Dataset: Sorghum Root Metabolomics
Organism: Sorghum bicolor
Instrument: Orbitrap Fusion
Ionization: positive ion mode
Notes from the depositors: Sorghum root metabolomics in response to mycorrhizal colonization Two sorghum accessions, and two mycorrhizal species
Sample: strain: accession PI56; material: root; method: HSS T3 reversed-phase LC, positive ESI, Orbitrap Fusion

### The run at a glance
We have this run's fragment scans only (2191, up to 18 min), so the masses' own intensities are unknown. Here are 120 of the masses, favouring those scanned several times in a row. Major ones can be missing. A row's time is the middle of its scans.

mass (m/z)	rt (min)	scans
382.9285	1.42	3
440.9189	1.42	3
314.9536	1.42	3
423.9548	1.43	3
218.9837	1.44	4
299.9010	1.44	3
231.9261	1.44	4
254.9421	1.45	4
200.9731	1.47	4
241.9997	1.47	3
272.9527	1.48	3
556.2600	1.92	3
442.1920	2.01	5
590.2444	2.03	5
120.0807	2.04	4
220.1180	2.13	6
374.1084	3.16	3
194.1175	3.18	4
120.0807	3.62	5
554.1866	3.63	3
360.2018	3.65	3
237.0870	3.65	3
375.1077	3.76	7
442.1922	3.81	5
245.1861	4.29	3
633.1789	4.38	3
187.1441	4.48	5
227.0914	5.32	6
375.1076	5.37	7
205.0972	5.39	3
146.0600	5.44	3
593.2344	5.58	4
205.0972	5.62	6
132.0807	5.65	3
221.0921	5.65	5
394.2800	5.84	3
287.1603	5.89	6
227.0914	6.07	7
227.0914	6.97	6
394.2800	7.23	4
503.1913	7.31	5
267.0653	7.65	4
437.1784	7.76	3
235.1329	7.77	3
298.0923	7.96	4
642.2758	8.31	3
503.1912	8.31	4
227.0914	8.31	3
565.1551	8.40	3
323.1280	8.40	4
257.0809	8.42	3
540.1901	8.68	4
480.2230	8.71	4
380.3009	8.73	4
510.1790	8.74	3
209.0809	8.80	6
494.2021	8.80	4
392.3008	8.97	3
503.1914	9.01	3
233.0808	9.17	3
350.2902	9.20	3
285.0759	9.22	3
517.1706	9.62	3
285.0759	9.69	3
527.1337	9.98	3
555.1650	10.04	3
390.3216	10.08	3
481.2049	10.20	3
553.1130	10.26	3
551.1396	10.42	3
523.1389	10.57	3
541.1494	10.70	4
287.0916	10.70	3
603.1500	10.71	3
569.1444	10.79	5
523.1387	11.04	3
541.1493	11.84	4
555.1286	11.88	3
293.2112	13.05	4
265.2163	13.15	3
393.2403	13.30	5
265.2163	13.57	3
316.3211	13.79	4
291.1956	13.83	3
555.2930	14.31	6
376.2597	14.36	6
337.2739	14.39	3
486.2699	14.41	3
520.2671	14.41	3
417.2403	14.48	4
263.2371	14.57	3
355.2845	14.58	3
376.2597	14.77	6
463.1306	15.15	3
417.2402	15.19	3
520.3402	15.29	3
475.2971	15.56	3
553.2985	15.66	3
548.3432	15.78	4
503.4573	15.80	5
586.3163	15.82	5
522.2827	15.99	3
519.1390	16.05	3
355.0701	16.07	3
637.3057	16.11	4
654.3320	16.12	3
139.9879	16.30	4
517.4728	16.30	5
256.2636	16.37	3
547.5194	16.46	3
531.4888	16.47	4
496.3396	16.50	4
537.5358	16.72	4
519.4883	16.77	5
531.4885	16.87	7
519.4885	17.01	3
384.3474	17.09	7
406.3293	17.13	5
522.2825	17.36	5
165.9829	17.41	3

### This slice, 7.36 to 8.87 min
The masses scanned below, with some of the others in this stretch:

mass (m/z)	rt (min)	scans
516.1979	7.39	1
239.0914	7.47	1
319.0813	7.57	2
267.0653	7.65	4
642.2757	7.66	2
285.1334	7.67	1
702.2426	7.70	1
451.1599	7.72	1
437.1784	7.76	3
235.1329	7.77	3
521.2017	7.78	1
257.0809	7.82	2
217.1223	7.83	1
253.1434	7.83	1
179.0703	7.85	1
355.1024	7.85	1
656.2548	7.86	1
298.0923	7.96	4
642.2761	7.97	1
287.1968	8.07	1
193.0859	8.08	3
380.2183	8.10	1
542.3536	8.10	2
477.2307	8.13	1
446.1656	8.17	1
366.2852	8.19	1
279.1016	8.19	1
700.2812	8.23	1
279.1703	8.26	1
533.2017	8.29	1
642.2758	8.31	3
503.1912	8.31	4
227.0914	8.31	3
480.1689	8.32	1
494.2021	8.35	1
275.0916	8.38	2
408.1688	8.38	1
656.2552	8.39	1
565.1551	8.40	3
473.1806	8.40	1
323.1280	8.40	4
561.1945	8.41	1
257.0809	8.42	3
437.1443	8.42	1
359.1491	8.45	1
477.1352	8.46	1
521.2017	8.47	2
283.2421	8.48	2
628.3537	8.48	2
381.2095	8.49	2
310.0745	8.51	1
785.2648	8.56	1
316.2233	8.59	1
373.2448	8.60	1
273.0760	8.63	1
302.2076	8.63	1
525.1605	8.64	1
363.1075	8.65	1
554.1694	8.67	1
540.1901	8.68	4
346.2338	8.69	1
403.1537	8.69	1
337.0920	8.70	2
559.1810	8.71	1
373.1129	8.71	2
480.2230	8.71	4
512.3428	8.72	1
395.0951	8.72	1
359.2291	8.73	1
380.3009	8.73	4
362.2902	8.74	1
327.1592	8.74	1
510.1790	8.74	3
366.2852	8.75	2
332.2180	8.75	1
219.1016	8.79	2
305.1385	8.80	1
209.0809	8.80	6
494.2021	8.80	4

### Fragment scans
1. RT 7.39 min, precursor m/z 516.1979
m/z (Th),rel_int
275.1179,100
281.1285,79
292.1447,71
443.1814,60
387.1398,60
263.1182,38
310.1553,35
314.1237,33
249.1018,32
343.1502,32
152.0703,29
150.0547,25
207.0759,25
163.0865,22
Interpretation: C25H30N3O9+; most likely C25H29N3O9 as [M+H]+. No structure assigned. Estimated probability 0.87.
Candidates for C25H29N3O9 [M+H]+, with the chance of each:
- 21% Cc1ncc(COC2OC(CO)C(O)C(O)C2O)c(C2NC(C(=O)O)Cc3c2[nH]c2ccccc32)c1O (in silico)
- 79% not listed
Peak formulas, by exact mass:
- 150.0547 C8H8NO2+
- 152.0703 C8H10NO2+
- 163.0865 C9H11N2O+
- 207.0759 C10H11N2O3+
- 249.1018 C16H13N2O+
- 275.1179 C18H15N2O+
- 292.1447 C20H20O2+•
- 310.1553 C20H22O3+•

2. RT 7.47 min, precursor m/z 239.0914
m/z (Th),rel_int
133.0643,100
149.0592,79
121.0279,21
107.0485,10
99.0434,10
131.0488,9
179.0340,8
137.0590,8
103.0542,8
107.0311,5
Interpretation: C12H15O5+; most likely C12H14O5 as [M+H]+. No structure assigned. Estimated probability 0.91.
Peak formulas, by exact mass:
- 99.0434 C5H7O2+
- 103.0542 C8H7+
- 107.0485 C7H7O+
- 121.0279 C7H5O2+
- 131.0488 C9H7O+
- 133.0643 C9H9O+
- 137.0590 C8H9O2+
- 149.0592 C9H9O2+ loss of C3H6O3
- 179.0340 C9H7O4+ loss of C3H8O

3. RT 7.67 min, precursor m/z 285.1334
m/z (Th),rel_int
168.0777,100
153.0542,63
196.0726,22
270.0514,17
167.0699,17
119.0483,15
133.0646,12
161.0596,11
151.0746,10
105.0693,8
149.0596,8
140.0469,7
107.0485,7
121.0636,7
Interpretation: C14H21O6+; most likely C14H20O6 as [M+H]+. No structure assigned. Estimated probability 0.72.
Peak formulas, by exact mass:
- 105.0693 C8H9+
- 107.0485 C7H7O+
- 119.0483 C8H7O+
- 121.0636 C8H9O+
- 133.0646 C9H9O+
- 149.0596 C9H9O2+
- 151.0746 C9H11O2+
- 153.0542 C8H9O3+
- 167.0699 C9H11O3+
- 168.0777 C9H12O3+•
- 196.0726 C10H12O4+•

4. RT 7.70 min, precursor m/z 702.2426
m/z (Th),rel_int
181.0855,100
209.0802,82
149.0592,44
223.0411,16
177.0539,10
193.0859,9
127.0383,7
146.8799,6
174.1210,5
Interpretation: Formula candidates: C25H45NNaO20+, score 0.54. Top candidate: [M+Na]+ of C25H45NO20. Under C25H45NNaO20+: fragments: 223.0411 C5H12NaO8+, 209.0802 C11H13O4+, 193.0859 C11H13O3+, 181.0855 C10H13O3+, 177.0539 C10H9O3+, 149.0592 C9H9O2+, 127.0383 C6H7O3+. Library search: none.

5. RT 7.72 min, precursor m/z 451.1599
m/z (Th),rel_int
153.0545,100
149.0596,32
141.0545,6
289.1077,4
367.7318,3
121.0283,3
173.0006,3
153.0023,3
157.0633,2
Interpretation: C22H27O10+; most likely C22H26O10 as [M+H]+. No structure assigned. Estimated probability 0.86. Likely class: Flavonoids.
Peak formulas, by exact mass:
- 141.0545 C7H9O3+
- 149.0596 C9H9O2+
- 153.0545 C8H9O3+

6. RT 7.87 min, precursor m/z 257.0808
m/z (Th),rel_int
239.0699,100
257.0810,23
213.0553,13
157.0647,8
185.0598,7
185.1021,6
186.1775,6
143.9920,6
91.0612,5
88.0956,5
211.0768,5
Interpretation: C15H13O4+; most likely C15H12O4 as [M+H]+. No structure assigned. This scan alone may not settle the call. Estimated probability 0.77.
Peak formulas, by exact mass:
- 157.0647 C11H9O+
- 185.0598 C12H9O2+ loss of C3H4O2
- 239.0699 C15H11O3+ loss of H2O
- 257.0810 C15H13O4+ (precursor)

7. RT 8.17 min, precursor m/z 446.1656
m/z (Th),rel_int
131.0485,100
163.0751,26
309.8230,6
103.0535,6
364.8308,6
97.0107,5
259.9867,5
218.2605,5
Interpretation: C19H28NO11+; most likely C19H24O11 as [M+NH4]+. No structure assigned. Estimated probability 0.96.
Candidates for C19H24O11 [M+NH4]+, with the chance of each:
- 16% COc1cc(C=CCO)ccc1OC1OC(COC(=O)CC(=O)O)C(O)C(O)C1O (in silico)
- 3% COc1cc(C=CCOC2OC(COC(=O)CC(=O)O)C(O)C(O)C2O)ccc1O (in silico)
- 81% not listed
Peak formulas, by exact mass:
- 103.0535 C8H7+
- 131.0485 C9H7O+
- 163.0751 C10H11O2+

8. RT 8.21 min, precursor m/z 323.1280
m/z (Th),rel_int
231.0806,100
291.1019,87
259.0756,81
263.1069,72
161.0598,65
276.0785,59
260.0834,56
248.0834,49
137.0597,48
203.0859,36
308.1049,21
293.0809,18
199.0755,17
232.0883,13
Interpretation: Ion formula C20H19O4+; adduct and structure open.

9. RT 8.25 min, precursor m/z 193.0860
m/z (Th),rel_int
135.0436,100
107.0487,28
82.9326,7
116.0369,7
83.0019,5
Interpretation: C11H13O3+; most likely C11H12O3 as [M+H]+. No structure assigned. Estimated probability 0.89.
Candidates for C11H12O3 [M+H]+, with the chance of each:
- 33% Piperonyl acetone, CC(=O)CCc1ccc2c(c1)OCO2
- 8% Helional, CC(C=O)Cc1ccc2c(c1)OCO2
- 59% not listed
Peak formulas, by exact mass:
- 107.0487 C7H7O+ loss of C4H6O2
- 135.0436 C8H7O2+ loss of C3H6O

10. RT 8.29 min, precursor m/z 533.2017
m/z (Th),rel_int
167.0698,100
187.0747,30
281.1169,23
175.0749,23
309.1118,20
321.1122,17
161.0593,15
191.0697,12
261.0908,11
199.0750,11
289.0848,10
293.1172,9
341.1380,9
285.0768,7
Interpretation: Ion formula C27H33O11+; adduct and structure open. Estimated probability 1.00.
Peak formulas, by exact mass:
- 161.0593 C10H9O2+
- 167.0698 C9H11O3+
- 175.0749 C11H11O2+
- 187.0747 C12H11O2+
- 191.0697 C11H11O3+
- 199.0750 C13H11O2+
- 261.0908 C18H13O2+
- 281.1169 C18H17O3+
- 289.0848 C19H13O3+
- 293.1172 C19H17O3+
- 309.1118 C19H17O4+
- 341.1380 C20H21O5+

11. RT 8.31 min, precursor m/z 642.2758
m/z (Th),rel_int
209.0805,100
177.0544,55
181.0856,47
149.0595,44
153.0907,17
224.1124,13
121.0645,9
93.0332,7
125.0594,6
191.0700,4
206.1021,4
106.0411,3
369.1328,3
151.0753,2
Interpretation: C30H44NO14+; most likely C30H40O14 as [M+NH4]+. No structure assigned. Estimated probability 0.90.
Peak formulas, by exact mass:
- 93.0332 C6H5O+
- 121.0645 C8H9O+
- 125.0594 C7H9O2+
- 149.0595 C9H9O2+
- 153.0907 C9H13O2+
- 177.0544 C10H9O3+
- 181.0856 C10H13O3+
- 191.0700 C11H11O3+
- 206.1021 C8H16NO5+
- 209.0805 C11H13O4+
- 224.1124 C8H18NO6+

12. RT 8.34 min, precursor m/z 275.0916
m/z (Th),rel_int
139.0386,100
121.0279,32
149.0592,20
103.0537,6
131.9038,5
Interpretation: Tentatively Afzelechin, Oc1ccc(C2Oc3cc(O)cc(O)c3CC2O)cc1 (C15H14O5, [M+H]+). Estimated probability 0.58.
Candidates for C15H14O5 [M+H]+, with the chance of each:
- 58% Afzelechin, Oc1ccc(C2Oc3cc(O)cc(O)c3CC2O)cc1
- 6% Luteoliflavan, Oc1cc(O)c2c(c1)OC(c1ccc(O)c(O)c1)CC2
- 5% 3-(2,4,6-trihydroxyphenyl)-1-(4-hydroxyphenyl)-propan-1-one, O=C(CCc1c(O)cc(O)cc1O)c1ccc(O)cc1
- 31% not listed
Peak formulas, by exact mass:
- 103.0537 C8H7+
- 121.0279 C7H5O2+
- 139.0386 C7H7O3+
- 149.0592 C9H9O2+

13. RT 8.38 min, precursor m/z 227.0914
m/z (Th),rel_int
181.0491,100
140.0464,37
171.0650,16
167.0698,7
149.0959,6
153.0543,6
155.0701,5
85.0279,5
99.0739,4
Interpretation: Tentatively COc1cc(C(=O)CCO)cc(OC)c1O or a related isomer (C11H14O5, [M+H]+). Estimated probability 0.52. Likely class: Organooxygen compounds.
Candidates for C11H14O5 [M+H]+, with the chance of each:
- 30% COc1cc(C(=O)CCO)cc(OC)c1O
- 4% 3-hydroxy-1-(3-hydroxy-4,5-dimethoxyphenyl)propan-1-one, COc1cc(C(=O)CCO)cc(O)c1OC
- 66% not listed
Peak formulas, by exact mass:
- 85.0279 C4H5O2+
- 140.0464 C7H8O3+•
- 149.0959 C10H13O+ loss of CH2O4
- 153.0543 C8H9O3+ loss of C3H6O2
- 155.0701 C8H11O3+ loss of C3H4O2
- 167.0698 C9H11O3+ loss of C2H4O2
- 171.0650 C8H11O4+ loss of C3H4O
- 181.0491 C9H9O4+ loss of C2H6O

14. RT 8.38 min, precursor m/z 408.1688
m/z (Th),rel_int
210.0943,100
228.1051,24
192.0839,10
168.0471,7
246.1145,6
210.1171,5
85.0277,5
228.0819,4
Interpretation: C17H30NO8S+; most likely C17H29NO8S as [M+H]+. No structure assigned. Estimated probability 0.92.
Peak formulas, by exact mass:
- 85.0277 C4H5O2+
- 168.0471 C8H10NOS+
- 192.0839 C11H14NS+
- 210.0943 C11H16NOS+
- 228.1051 C11H18NO2S+
- 246.1145 C11H20NO3S+

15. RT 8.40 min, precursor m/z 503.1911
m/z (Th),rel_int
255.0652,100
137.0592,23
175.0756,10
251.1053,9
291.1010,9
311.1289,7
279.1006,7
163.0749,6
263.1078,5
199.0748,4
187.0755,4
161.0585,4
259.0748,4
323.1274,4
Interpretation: Tentatively Dehydrodiconiferyl alcohol 4-O-beta-D-glucopyranoside, COc1cc(C2Oc3c(OC)cc(C=CCO)cc3C2CO)ccc1OC1OC(CO)C(O)C(O)C1O or a related isomer (C26H32O11, [M+H-H2O]+). Estimated probability 0.61.
Candidates for C26H32O11 [M+H-H2O]+, with the chance of each:
- 34% Dehydrodiconiferyl alcohol 4-O-beta-D-glucopyranoside, COc1cc(C2Oc3c(OC)cc(C=CCO)cc3C2CO)ccc1OC1OC(CO)C(O)C(O)C1O
- 66% not listed
Peak formulas, by exact mass:
- 137.0592 C8H9O2+
- 163.0749 C10H11O2+
- 175.0756 C11H11O2+
- 199.0748 C13H11O2+
- 251.1053 C17H15O2+
- 255.0652 C15H11O4+
- 279.1006 C18H15O3+
- 291.1010 C19H15O3+

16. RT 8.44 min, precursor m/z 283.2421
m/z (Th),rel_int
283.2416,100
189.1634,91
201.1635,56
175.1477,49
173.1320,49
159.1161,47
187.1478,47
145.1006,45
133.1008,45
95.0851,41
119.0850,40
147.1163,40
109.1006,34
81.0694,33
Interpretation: Ion formula C21H31+; adduct and structure open. Estimated probability 0.95.
Candidates for C21H34O2 [M+H-2H2O]+, with the chance of each:
- 8% C=CC1CCC2C3C(O)CC4CC(O)CCC4(C)C3CCC12C
- 8% C=CC1CCC2C3CCC4CC(O)CCC4(C)C3CC(O)C12C
- 84% not listed
Peak formulas, by exact mass:
- 81.0694 C6H9+
- 95.0851 C7H11+
- 109.1006 C8H13+
- 119.0850 C9H11+
- 133.1008 C10H13+
- 145.1006 C11H13+
- 147.1163 C11H15+
- 159.1161 C12H15+
- 173.1320 C13H17+
- 175.1477 C13H19+
- 187.1478 C14H19+ loss of C7H12
- 189.1634 C14H21+ loss of C7H10
- 201.1635 C15H21+ loss of C6H10
- 283.2416 C21H31+ (precursor)

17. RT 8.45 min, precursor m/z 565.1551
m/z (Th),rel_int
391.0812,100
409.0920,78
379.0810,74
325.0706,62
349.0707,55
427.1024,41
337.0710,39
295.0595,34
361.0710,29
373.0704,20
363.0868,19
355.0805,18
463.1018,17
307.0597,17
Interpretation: Ion formula C26H29O14+; adduct and structure open. Some main peaks are unassigned, so the spectrum may be mixed.

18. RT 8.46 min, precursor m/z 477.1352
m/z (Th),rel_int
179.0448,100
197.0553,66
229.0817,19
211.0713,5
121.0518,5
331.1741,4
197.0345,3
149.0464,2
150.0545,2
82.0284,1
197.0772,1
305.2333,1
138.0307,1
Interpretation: Formula candidates: C19H29N2O8S2+, score 0.10. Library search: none.

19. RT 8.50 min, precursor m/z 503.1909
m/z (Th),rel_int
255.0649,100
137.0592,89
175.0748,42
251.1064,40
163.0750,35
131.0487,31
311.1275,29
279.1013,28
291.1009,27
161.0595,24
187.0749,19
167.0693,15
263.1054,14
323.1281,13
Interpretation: Tentatively Dehydrodiconiferyl alcohol 4-O-beta-D-glucopyranoside, COc1cc(C2Oc3c(OC)cc(C=CCO)cc3C2CO)ccc1OC1OC(CO)C(O)C(O)C1O or a related isomer (C26H32O11, [M+H-H2O]+). Estimated probability 0.61.
Candidates for C26H32O11 [M+H-H2O]+, with the chance of each:
- 34% Dehydrodiconiferyl alcohol 4-O-beta-D-glucopyranoside, COc1cc(C2Oc3c(OC)cc(C=CCO)cc3C2CO)ccc1OC1OC(CO)C(O)C(O)C1O
- 66% not listed
Peak formulas, by exact mass:
- 131.0487 C9H7O+
- 137.0592 C8H9O2+
- 161.0595 C10H9O2+
- 163.0750 C10H11O2+
- 167.0693 C9H11O3+
- 175.0748 C11H11O2+
- 187.0749 C12H11O2+
- 251.1064 C17H15O2+
- 255.0649 C15H11O4+
- 263.1054 C18H15O2+
- 279.1013 C18H15O3+
- 291.1009 C19H15O3+
- 311.1275 C19H19O4+

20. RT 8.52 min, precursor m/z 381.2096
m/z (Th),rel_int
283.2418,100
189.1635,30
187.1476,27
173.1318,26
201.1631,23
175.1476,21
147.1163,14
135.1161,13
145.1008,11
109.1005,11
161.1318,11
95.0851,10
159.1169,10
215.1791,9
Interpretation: Ion formula probably C21H33O4S+. Estimated probability 0.74. Likely class: Steroids and steroid derivatives.
Peak formulas, by exact mass:
- 95.0851 C7H11+
- 109.1005 C8H13+
- 135.1161 C10H15+
- 145.1008 C11H13+
- 147.1163 C11H15+
- 159.1169 C12H15+
- 161.1318 C12H17+
- 173.1318 C13H17+
- 175.1476 C13H19+
- 187.1476 C14H19+
- 189.1635 C14H21+
- 201.1631 C15H21+
- 215.1791 C16H23+
- 283.2418 C21H31+ loss of H2O4S

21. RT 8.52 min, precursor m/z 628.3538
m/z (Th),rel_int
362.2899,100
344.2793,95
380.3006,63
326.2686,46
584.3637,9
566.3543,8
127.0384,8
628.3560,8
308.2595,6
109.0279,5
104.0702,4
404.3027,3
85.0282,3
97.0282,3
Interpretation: Ion formula probably C28H54NO14+. Estimated probability 0.70.
Peak formulas, by exact mass:
- 109.0279 C6H5O2+
- 127.0384 C6H7O3+
- 326.2686 C19H36NO3+
- 344.2793 C19H38NO4+
- 362.2899 C19H40NO5+
- 584.3637 C27H54NO12+ loss of CO2
- 628.3560 C28H54NO14+ (precursor)

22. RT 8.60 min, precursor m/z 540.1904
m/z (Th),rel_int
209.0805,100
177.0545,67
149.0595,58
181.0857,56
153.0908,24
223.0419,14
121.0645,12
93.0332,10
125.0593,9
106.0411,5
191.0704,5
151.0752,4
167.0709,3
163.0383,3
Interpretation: Low-mass fragments fit 153.0908 C9H13O2+, 125.0593 C7H9O2+, 121.0645 C8H9O+, 93.0332 C6H5O+. No confident formula. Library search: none.

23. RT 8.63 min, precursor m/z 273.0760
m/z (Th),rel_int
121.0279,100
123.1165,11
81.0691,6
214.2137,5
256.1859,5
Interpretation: C15H13O5+; most likely C15H12O5 as [M+H]+. No structure assigned. Estimated probability 0.74.
Candidates for C15H12O5 [M+H]+, with the chance of each:
- 27% (4-methoxycarbonylphenyl) 4-hydroxybenzoate, COC(=O)c1ccc(OC(=O)c2ccc(O)cc2)cc1
- 3% methyl 4-[(E)-3-(furan-2-yl)prop-2-enoyl]oxybenzoate, COC(=O)c1ccc(OC(=O)C=Cc2ccco2)cc1
- 70% not listed
Peak formulas, by exact mass:
- 121.0279 C7H5O2+

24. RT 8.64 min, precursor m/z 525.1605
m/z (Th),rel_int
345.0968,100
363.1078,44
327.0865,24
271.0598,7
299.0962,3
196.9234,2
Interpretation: C24H29O13+; most likely C24H28O13 as [M+H]+. No structure assigned.

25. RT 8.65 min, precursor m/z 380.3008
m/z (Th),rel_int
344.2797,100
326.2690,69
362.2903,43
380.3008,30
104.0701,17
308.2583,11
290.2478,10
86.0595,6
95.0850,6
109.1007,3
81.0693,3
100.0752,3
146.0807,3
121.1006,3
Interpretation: C19H42NO6+; most likely C19H41NO6 as [M+H]+. No structure assigned.

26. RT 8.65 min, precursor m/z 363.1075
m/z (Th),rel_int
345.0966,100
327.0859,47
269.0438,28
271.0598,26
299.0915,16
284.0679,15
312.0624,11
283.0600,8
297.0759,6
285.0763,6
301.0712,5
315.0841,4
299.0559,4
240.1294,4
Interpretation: Ion formula C18H19O8+; adduct and structure open. Estimated probability 1.00. Likely class: Benzopyrans.
Peak formulas, by exact mass:
- 269.0438 C15H9O5+
- 271.0598 C15H11O5+ loss of C3H8O3
- 283.0600 C16H11O5+
- 284.0679 C16H12O5+•
- 312.0624 C17H12O6+•
- 327.0859 C18H15O6+ loss of 2 H2O
- 345.0966 C18H17O7+ loss of H2O

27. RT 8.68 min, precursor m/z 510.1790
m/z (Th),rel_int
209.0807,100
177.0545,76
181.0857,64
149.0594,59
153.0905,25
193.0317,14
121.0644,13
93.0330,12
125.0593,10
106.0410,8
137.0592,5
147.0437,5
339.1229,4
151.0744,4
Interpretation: Formula candidates: C24H32NO9S+, score 0.69; C18H33NNaO14+, score 0.11. Under C24H32NO9S+: peaks explained: 209.0807 C11H13O4+, 193.0317 C10H9O2S+, 181.0857 C10H13O3+, 177.0545 C10H9O3+, 153.0905 C9H13O2+, 151.0744 C9H11O2+, 149.0594 C9H9O2+, 147.0437 C9H7O2+, 137.0592 C8H9O2+, 125.0593 C7H9O2+, 121.0644 C8H9O+, 93.0330 C6H5O+. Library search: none.

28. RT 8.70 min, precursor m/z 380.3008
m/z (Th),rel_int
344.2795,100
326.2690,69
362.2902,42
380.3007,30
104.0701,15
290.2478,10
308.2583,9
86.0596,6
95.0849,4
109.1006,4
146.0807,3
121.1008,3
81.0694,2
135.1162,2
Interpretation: C19H42NO6+; most likely C19H41NO6 as [M+H]+. No structure assigned.

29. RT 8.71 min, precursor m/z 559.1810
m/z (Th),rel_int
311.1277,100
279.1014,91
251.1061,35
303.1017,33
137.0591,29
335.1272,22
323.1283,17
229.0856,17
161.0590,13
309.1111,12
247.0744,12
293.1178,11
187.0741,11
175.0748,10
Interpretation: Ion formula C28H31O12+; adduct and structure open. Estimated probability 0.96.
Peak formulas, by exact mass:
- 137.0591 C8H9O2+
- 161.0590 C10H9O2+
- 175.0748 C11H11O2+
- 187.0741 C12H11O2+
- 229.0856 C14H13O3+
- 247.0744 C17H11O2+
- 251.1061 C17H15O2+
- 279.1014 C18H15O3+
- 309.1111 C19H17O4+
- 311.1277 C19H19O4+
- 335.1272 C21H19O4+

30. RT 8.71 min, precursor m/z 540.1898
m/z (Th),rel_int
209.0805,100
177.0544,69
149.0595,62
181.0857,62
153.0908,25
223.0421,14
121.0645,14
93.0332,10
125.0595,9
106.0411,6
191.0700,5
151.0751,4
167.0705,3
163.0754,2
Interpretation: Low-mass fragments fit 153.0908 C9H13O2+, 125.0595 C7H9O2+, 121.0645 C8H9O+, 93.0332 C6H5O+. Formula candidates: C19H35NNaO15+, score 0.10. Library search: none.

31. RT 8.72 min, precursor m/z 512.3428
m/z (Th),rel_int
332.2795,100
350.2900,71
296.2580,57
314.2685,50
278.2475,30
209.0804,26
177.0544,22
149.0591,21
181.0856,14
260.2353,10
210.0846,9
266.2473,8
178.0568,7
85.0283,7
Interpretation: Ion formula probably C24H50NO10+. Estimated probability 0.74.
Peak formulas, by exact mass:
- 85.0283 C4H5O2+
- 149.0591 C9H9O2+
- 177.0544 C10H9O3+
- 181.0856 C10H13O3+
- 209.0804 C11H13O4+
- 266.2473 C17H32NO+
- 278.2475 C18H32NO+
- 314.2685 C18H36NO3+
- 350.2900 C18H40NO5+

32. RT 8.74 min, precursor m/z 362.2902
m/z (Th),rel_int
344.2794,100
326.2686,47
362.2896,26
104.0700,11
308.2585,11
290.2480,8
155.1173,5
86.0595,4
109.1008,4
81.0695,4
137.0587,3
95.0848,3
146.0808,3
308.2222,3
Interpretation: Elutes with scan 25, and together they fit one molecule, C19H41NO6, as [M+H]+ there and [M+H-H2O]+ here. That would make the ion C19H40NO5+.
Peak formulas, by exact mass:
- 86.0595 C4H8NO+
- 104.0700 C4H10NO2+
- 109.1008 C8H13+
- 326.2686 C19H36NO3+ loss of 2 H2O
- 344.2794 C19H38NO4+ loss of H2O
- 362.2896 C19H40NO5+ (precursor)

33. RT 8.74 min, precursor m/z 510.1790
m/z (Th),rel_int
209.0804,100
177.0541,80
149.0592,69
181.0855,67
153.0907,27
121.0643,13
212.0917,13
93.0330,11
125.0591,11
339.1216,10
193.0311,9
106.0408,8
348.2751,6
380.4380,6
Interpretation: Low-mass fragments fit 153.0907 C9H13O2+, 125.0591 C7H9O2+, 121.0643 C8H9O+, 93.0330 C6H5O+. Formula candidates: C24H32NO9S+, score 0.27. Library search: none.

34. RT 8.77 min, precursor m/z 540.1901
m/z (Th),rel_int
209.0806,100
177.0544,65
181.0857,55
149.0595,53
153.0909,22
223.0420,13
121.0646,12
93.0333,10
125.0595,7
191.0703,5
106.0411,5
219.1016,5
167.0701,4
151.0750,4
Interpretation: Low-mass fragments fit 153.0909 C9H13O2+, 125.0595 C7H9O2+, 121.0646 C8H9O+, 93.0333 C6H5O+. Formula candidates: C19H35NNaO15+, score 0.12. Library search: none.

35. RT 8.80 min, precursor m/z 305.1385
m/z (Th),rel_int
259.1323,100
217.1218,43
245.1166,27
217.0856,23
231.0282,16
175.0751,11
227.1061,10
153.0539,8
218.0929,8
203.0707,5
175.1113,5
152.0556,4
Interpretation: C17H21O5+; most likely C17H20O5 as [M+H]+. No structure assigned. Estimated probability 0.76.
Peak formulas, by exact mass:
- 153.0539 C8H9O3+
- 175.0751 C11H11O2+
- 175.1113 C12H15O+
- 217.0856 C13H13O3+ loss of C4H8O2
- 217.1218 C14H17O2+ loss of C3H4O3
- 227.1061 C15H15O2+ loss of C2H6O3
- 245.1166 C15H17O3+ loss of C2H4O2
- 259.1323 C16H19O3+ loss of CH2O2

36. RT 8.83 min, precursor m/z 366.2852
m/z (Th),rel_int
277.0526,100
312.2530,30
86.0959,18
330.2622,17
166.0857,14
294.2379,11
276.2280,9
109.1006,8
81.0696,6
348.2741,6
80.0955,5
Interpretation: Ion formula C18H40NO6+; adduct and structure open. This scan alone may not settle the call. Some main peaks are unassigned, so the spectrum may be mixed.

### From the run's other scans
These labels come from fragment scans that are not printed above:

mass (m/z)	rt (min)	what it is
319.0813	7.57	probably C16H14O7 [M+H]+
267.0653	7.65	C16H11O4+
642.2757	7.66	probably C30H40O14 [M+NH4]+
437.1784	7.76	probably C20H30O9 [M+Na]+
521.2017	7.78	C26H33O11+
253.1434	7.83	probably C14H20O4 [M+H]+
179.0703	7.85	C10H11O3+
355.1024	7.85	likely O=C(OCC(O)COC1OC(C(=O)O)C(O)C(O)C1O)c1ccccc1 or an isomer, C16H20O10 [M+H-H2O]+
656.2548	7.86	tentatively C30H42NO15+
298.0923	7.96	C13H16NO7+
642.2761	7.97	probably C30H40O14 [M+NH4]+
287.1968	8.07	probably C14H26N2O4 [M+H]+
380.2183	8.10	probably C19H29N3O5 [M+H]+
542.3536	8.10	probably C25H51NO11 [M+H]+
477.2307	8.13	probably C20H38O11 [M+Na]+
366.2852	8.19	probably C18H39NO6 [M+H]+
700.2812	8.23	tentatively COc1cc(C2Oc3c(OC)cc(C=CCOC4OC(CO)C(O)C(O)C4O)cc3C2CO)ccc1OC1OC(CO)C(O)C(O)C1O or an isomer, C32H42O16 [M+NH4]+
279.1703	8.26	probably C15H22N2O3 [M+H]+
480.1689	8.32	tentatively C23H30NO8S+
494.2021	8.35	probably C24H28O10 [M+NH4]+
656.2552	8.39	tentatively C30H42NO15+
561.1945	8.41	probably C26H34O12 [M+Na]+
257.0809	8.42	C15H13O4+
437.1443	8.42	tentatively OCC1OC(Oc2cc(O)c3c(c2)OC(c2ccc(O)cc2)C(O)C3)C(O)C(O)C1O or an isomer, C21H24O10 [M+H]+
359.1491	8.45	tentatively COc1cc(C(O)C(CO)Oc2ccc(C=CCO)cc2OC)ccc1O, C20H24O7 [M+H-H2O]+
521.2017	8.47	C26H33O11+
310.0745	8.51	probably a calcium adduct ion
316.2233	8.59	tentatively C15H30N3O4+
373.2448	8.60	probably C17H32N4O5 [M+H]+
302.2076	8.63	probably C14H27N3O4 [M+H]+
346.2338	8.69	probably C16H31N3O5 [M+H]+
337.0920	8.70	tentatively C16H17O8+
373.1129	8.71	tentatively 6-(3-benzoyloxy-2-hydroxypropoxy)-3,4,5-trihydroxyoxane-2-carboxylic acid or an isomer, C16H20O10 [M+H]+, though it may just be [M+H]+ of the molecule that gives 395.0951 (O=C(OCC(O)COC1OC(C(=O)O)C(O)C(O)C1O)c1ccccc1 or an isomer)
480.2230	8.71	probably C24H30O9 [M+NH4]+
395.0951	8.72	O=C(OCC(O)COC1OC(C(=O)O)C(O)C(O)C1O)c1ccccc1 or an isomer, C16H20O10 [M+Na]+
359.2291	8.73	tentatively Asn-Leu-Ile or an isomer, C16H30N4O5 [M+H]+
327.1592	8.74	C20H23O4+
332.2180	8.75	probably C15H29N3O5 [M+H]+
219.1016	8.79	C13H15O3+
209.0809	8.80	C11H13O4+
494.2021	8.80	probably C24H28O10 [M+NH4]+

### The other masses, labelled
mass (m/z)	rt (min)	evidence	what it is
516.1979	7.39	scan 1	probably C25H29N3O9 [M+H]+
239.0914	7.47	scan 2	probably C12H14O5 [M+H]+
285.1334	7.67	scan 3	probably C14H20O6 [M+H]+
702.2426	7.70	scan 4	unknown
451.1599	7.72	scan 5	probably C22H26O10 [M+H]+
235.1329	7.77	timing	probably [M+H-H2O]+ of the molecule that gives 253.1434 (C14H20O4)
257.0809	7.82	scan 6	probably C15H12O4 [M+H]+
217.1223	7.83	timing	probably [M+H-2H2O]+ of the molecule that gives 253.1434 (C14H20O4)
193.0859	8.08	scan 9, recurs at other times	probably C11H12O3 [M+H]+ (perhaps background, or a peak's tail)
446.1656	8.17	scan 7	probably C19H24O11 [M+NH4]+
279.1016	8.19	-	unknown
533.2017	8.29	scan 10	C27H33O11+
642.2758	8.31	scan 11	probably C30H40O14 [M+NH4]+
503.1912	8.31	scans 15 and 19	tentatively Dehydrodiconiferyl alcohol 4-O-beta-D-glucopyranoside or an isomer, C26H32O11 [M+H-H2O]+
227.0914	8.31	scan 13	tentatively COc1cc(C(=O)CCO)cc(OC)c1O or an isomer, C11H14O5 [M+H]+
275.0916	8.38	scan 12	tentatively Afzelechin, C15H14O5 [M+H]+
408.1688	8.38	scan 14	probably C17H29NO8S [M+H]+
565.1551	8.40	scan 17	probably C26H29O14+ (the spectrum may be mixed)
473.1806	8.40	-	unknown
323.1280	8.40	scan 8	probably C20H19O4+
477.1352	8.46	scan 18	unknown
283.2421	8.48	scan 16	C21H31+
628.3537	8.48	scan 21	tentatively C28H54NO14+
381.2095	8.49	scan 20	tentatively C21H33O4S+
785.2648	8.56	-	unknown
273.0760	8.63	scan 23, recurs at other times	probably C15H12O5 [M+H]+ (perhaps background, or a peak's tail)
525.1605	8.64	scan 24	probably C24H28O13 [M+H]+
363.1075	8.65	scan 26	C18H19O8+
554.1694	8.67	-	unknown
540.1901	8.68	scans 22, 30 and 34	unknown
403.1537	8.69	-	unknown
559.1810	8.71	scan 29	C28H31O12+
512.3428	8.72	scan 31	tentatively C24H50NO10+
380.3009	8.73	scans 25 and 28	probably C19H41NO6 [M+H]+
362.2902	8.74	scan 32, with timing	probably [M+H-H2O]+ of the molecule that gives 380.3009 (C19H41NO6)
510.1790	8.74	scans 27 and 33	unknown
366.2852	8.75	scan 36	probably C18H40NO6+ (the spectrum may be mixed)
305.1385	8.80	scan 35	probably C17H20O5 [M+H]+

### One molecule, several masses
- At 7.83 min, 3 masses probably come from one molecule, C14H20O4: 253.1434 [M+H]+, 235.1329 [M+H-H2O]+ and 217.1223 [M+H-2H2O]+.
- At 8.73 min, 2 masses probably come from one molecule, C19H41NO6: 380.3009 [M+H]+ and 362.2902 [M+H-H2O]+.